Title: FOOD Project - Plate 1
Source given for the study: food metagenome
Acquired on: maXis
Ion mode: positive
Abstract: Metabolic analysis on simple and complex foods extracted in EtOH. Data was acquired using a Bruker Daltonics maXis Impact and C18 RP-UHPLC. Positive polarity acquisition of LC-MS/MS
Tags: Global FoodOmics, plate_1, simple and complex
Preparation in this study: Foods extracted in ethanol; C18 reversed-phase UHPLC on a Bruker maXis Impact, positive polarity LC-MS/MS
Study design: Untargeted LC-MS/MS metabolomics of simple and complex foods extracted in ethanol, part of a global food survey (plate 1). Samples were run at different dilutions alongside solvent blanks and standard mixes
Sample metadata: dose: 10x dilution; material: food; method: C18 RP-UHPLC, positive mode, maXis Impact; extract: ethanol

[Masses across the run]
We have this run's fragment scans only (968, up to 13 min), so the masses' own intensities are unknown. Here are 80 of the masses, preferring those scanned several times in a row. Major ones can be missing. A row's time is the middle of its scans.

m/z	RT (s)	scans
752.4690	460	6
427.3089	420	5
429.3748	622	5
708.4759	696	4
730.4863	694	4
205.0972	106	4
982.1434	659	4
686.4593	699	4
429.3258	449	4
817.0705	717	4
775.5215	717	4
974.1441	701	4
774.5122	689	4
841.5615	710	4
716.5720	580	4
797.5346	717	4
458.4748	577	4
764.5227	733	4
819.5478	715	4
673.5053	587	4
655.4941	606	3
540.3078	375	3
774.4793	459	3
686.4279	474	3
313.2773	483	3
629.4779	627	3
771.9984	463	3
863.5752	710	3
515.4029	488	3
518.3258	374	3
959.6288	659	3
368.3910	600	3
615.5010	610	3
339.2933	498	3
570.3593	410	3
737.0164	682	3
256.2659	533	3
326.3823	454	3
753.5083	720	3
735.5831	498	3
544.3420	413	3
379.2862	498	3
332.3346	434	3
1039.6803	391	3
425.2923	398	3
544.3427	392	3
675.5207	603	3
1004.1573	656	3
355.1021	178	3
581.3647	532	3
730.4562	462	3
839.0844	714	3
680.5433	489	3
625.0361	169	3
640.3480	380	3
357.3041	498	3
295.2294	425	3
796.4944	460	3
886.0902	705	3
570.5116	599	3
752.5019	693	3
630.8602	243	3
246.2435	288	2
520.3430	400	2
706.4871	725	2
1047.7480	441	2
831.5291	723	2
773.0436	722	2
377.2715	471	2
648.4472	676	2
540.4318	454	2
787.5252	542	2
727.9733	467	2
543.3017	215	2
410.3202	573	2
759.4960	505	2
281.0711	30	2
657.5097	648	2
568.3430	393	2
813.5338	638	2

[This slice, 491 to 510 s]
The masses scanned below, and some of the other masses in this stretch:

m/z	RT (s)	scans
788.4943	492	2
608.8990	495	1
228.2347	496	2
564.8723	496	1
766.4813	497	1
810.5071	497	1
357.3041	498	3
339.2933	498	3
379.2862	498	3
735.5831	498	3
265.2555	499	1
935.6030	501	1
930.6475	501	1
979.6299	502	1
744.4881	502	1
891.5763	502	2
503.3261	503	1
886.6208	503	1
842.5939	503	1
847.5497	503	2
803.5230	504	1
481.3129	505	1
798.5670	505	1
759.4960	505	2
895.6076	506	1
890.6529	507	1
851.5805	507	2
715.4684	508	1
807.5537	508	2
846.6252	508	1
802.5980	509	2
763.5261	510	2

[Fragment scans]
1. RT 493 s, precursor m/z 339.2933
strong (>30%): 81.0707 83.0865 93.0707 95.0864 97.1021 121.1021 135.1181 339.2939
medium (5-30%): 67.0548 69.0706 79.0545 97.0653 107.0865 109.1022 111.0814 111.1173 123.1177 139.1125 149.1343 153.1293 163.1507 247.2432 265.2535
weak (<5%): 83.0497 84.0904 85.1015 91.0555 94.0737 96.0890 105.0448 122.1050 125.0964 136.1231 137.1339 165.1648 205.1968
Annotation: Fragments with one fitting formula: 165.1648 C12H21+, 149.1343 C11H17+, 137.1339 C10H17+, 135.1181 C10H15+, 123.1177 C9H15+, 121.1021 C9H13+, 111.1173 C8H15+, 109.1022 C8H13+, 107.0865 C8H11+, 97.1021 C7H13+, 95.0864 C7H11+, 93.0707 C7H9+, 85.1015 C6H13+, 83.0865 C6H11+, 81.0707 C6H9+, 69.0706 C5H9+, 67.0548 C5H7+. Candidate ion formulas, none certain: C21H39O3+, score 0.48.

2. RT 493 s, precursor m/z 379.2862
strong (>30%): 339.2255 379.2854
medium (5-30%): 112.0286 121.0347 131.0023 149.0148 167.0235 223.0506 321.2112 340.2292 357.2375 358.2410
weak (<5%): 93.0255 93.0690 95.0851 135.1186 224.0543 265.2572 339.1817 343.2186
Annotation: The ion is C21H40NaO4+. Another ion of the same compound would help confirm this.

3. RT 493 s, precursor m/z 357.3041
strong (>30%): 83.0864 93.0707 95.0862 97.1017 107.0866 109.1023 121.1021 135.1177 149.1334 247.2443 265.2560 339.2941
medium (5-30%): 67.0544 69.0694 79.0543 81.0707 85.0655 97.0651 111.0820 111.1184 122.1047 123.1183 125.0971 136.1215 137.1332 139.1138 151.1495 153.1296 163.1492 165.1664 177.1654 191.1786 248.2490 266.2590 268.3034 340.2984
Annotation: Tentative composition C21H41O4+. Another ion of the same compound would help confirm this. Confidence 0.66.
Peaks: 247.2443: C18H31+; 191.1786: C14H23+; 177.1654: C13H21+; 163.1492: C12H19+; 151.1495: C11H19+; 149.1334: C11H17+; 137.1332: C10H17+; 135.1177: C10H15+; 125.0971: C8H13O+; 123.1183: C9H15+; 121.1021: C9H13+; 111.1184: C8H15+; 111.0820: C7H11O+; 109.1023: C8H13+; 107.0866: C8H11+; 97.1017: C7H13+; 97.0651: C6H9O+; 95.0862: C7H11+; 93.0707: C7H9+; 85.0655: C5H9O+; 83.0864: C6H11+; 81.0707: C6H9+; 79.0543: C6H7+; 69.0694: C5H9+; 67.0544: C5H7+

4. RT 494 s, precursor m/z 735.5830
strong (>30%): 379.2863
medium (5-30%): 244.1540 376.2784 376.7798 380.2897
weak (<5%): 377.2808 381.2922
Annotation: Tentative composition C42H80NaO8+. This scan alone may not settle the call. Confidence 0.73.

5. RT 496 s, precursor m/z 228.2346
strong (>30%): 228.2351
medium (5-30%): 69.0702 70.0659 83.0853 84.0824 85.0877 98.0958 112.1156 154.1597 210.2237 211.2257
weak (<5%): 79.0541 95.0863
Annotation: Neutral losses: H2O to 210.2237. Candidate ion formulas, none certain: C14H30NO+, score 0.90. The first would be C14H29NO as [M+H]+. If C14H30NO+: fragment formulas: 210.2237 C14H28N+, 154.1597 C10H20N+, 98.0958 C6H12N+, 95.0863 C7H11+, 84.0824 C5H10N+, 83.0853 C6H11+, 79.0541 C6H7+, 70.0659 C4H8N+, 69.0702 C5H9+.

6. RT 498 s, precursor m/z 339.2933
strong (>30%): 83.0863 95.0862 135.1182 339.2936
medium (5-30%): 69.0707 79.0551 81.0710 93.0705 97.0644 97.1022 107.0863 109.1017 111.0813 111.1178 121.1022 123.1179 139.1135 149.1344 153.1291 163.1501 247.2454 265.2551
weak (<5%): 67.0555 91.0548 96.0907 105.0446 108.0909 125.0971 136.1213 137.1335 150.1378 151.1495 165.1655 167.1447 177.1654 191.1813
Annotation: Fragments with one fitting formula: 167.1447 C11H19O+, 165.1655 C12H21+, 153.1291 C10H17O+, 151.1495 C11H19+, 139.1135 C9H15O+, 137.1335 C10H17+, 135.1182 C10H15+, 123.1179 C9H15+, 121.1022 C9H13+, 111.1178 C8H15+, 109.1017 C8H13+, 107.0863 C8H11+, 97.1022 C7H13+, 95.0862 C7H11+, 93.0705 C7H9+, 83.0863 C6H11+, 81.0710 C6H9+, 79.0551 C6H7+, 69.0707 C5H9+, 67.0555 C5H7+. Candidate ion formulas, none certain: C21H39O3+, score 0.27.

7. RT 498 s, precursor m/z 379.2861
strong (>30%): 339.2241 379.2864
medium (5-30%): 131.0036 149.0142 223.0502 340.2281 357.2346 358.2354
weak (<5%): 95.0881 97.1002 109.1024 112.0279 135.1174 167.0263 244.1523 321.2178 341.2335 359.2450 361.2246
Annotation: The ion is C21H40NaO4+. Another ion of the same compound would help confirm this.

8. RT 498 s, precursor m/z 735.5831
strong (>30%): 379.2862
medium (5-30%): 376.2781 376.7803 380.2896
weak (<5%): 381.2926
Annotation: Tentative composition C42H80NaO8+. This scan alone may not settle the call. Confidence 0.72.

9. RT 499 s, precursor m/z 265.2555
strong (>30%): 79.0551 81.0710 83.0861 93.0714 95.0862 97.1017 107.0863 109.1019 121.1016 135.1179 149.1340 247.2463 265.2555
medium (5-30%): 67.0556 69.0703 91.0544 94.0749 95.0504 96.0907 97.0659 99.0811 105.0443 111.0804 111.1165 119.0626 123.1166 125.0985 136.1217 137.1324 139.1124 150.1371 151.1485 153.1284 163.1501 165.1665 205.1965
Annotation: Neutral losses: H2O to 247.2463. Candidate ion formulas, none certain: C18H33O+, score 0.83. If C18H33O+: peaks explained: 205.1965 C15H25+, 153.1284 C10H17O+, 151.1485 C11H19+, 149.1340 C11H17+, 139.1124 C9H15O+, 137.1324 C10H17+, 135.1179 C10H15+, 123.1166 C9H15+, 121.1016 C9H13+, 111.1165 C8H15+, 111.0804 C7H11O+, 109.1019 C8H13+, 107.0863 C8H11+, 99.0811 C6H11O+, 97.1017 C7H13+, 97.0659 C6H9O+, 95.0862 C7H11+, 95.0504 C6H7O+, 93.0714 C7H9+, 91.0544 C7H7+, 83.0861 C6H11+, 81.0710 C6H9+, 79.0551 C6H7+, 69.0703 C5H9+, 67.0556 C5H7+.

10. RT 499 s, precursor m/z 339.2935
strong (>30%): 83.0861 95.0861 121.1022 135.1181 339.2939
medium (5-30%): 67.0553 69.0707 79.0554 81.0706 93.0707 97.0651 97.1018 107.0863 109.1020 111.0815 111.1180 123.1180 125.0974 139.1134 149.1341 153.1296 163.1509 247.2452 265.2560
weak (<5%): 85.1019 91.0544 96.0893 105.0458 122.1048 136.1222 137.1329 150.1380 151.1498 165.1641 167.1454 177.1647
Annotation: Fragments with one fitting formula: 151.1498 C11H19+, 149.1341 C11H17+, 139.1134 C9H15O+, 137.1329 C10H17+, 135.1181 C10H15+, 123.1180 C9H15+, 121.1022 C9H13+, 111.1180 C8H15+, 109.1020 C8H13+, 107.0863 C8H11+, 97.1018 C7H13+, 95.0861 C7H11+, 93.0707 C7H9+, 85.1019 C6H13+, 83.0861 C6H11+, 81.0706 C6H9+, 79.0554 C6H7+, 69.0707 C5H9+, 67.0553 C5H7+. Candidate ion formulas, none certain: C21H39O3+, score 0.37.

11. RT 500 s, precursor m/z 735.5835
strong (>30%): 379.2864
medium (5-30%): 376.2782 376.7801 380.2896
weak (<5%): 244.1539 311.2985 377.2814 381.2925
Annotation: Tentative composition C42H80NaO8+. This scan alone may not settle the call. Confidence 0.67.
Peaks: 379.2864: C23H39O4+

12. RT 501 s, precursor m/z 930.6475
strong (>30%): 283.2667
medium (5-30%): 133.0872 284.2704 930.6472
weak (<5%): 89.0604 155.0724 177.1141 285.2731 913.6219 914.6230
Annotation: Tentative composition C46H92NO17+. Much of the strong signal is not assigned to this ion.

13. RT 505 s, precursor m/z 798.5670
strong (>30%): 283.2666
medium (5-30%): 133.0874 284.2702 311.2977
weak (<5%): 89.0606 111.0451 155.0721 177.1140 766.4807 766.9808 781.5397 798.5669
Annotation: Ion C40H80NO14+, likely [M+NH4]+ of C40H76O14; structure open. Much of the strong signal is not assigned to this ion.

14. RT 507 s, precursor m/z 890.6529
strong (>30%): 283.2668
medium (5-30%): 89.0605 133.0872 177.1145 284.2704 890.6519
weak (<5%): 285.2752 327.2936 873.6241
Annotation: Tentative composition C44H92NO16+. Much of the strong signal is not assigned to this ion.

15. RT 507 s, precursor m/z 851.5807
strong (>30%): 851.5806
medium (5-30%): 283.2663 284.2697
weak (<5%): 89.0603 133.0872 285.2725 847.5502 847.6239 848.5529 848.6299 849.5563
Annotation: Tentatively CCCCCCCCCCCCCCCC(=O)OCCOCCOCCOCCOCCOCCOCCOCCOCCOCCOCCOCCOCCO or a related isomer (C42H84O15, [M+Na]+). Another ion of the same compound would help confirm this. Confidence 0.66.
Peaks: 283.2663: C18H35O2+; 133.0872: C6H13O3+; 89.0603: C4H9O2+

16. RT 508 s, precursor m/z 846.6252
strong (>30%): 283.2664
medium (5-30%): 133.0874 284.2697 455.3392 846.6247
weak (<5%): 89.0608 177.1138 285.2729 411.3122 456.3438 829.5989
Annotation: Comes out with scan 15, and the two masses fit one molecule, C42H84O15, as [M+Na]+ there and [M+NH4]+ here. Likely CCCCCCCCCCCCCCCC(=O)OCCOCCOCCOCCOCCOCCOCCOCCOCCOCCOCCOCCOCCO or a close isomer (C42H84O15, [M+NH4]+). Confidence 0.73. Class: Fatty Acyls.
Peaks: 846.6247: C42H88NO15+ (precursor); 455.3392: C26H47O6+; 283.2664: C18H35O2+; 177.1138: C8H17O4+; 133.0874: C6H13O3+; 89.0608: C4H9O2+

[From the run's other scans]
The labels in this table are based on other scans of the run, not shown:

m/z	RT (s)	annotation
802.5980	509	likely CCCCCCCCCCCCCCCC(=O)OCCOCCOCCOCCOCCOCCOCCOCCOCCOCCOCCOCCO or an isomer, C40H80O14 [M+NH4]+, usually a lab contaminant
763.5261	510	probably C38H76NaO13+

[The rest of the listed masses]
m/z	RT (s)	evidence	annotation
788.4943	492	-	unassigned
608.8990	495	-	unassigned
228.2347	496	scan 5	unassigned
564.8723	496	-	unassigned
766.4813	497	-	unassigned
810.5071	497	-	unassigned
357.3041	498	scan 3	tentatively C21H41O4+
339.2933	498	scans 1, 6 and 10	unassigned
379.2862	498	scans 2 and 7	probably C21H40NaO4+
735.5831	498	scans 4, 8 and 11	tentatively C42H80NaO8+
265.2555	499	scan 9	unassigned
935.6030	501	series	likely a PEG-type polymer or detergent, in a series 44.026 Da apart in neutral mass
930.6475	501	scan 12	tentatively C46H92NO17+ (the spectrum may be mixed)
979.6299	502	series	likely a PEG-type polymer or detergent, in a series 44.026 Da apart in neutral mass
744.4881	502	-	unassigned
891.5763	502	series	likely a PEG-type polymer or detergent, in a series 44.026 Da apart in neutral mass
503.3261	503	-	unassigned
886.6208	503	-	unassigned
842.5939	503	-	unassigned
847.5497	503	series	likely a PEG-type polymer or detergent, in a series 44.026 Da apart in neutral mass
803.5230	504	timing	probably [M+Na]+ of the molecule that gives 798.5670 (C40H76O14)
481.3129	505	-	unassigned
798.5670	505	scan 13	probably C40H76O14 [M+NH4]+ (the spectrum may be mixed)
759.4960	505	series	likely a PEG-type polymer or detergent, in a series 44.026 Da apart in neutral mass
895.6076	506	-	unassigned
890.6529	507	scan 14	tentatively C44H92NO16+ (the spectrum may be mixed), in a PEG-type series, so probably a contaminant
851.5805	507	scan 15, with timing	probably [M+Na]+ of the molecule that gives 846.6252 (C42H84O15), usually a lab contaminant
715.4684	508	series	likely a PEG-type polymer or detergent, in a series 44.026 Da apart in neutral mass
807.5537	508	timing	probably [M+Na]+ of the molecule that gives 802.5980 (C40H80O14), usually a lab contaminant
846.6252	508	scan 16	likely CCCCCCCCCCCCCCCC(=O)OCCOCCOCCOCCOCCOCCOCCOCCOCCOCCOCCOCCOCCO or an isomer, C42H84O15 [M+NH4]+, usually a lab contaminant

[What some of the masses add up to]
- At 505 s, 2 masses probably come from one molecule, C40H76O14: 798.5670 [M+NH4]+ and 803.5230 [M+Na]+.
- At 508 s, 2 masses probably come from one molecule, likely CCCCCCCCCCCCCCCC(=O)OCCOCCOCCOCCOCCOCCOCCOCCOCCOCCOCCOCCOCCO or an isomer (C42H84O15), usually a lab contaminant: 846.6252 [M+NH4]+ and 851.5805 [M+Na]+.
- At 509 s, 2 masses probably come from one molecule, likely CCCCCCCCCCCCCCCC(=O)OCCOCCOCCOCCOCCOCCOCCOCCOCCOCCOCCOCCO or an isomer (C40H80O14), usually a lab contaminant: 802.5980 [M+NH4]+ and 807.5537 [M+Na]+.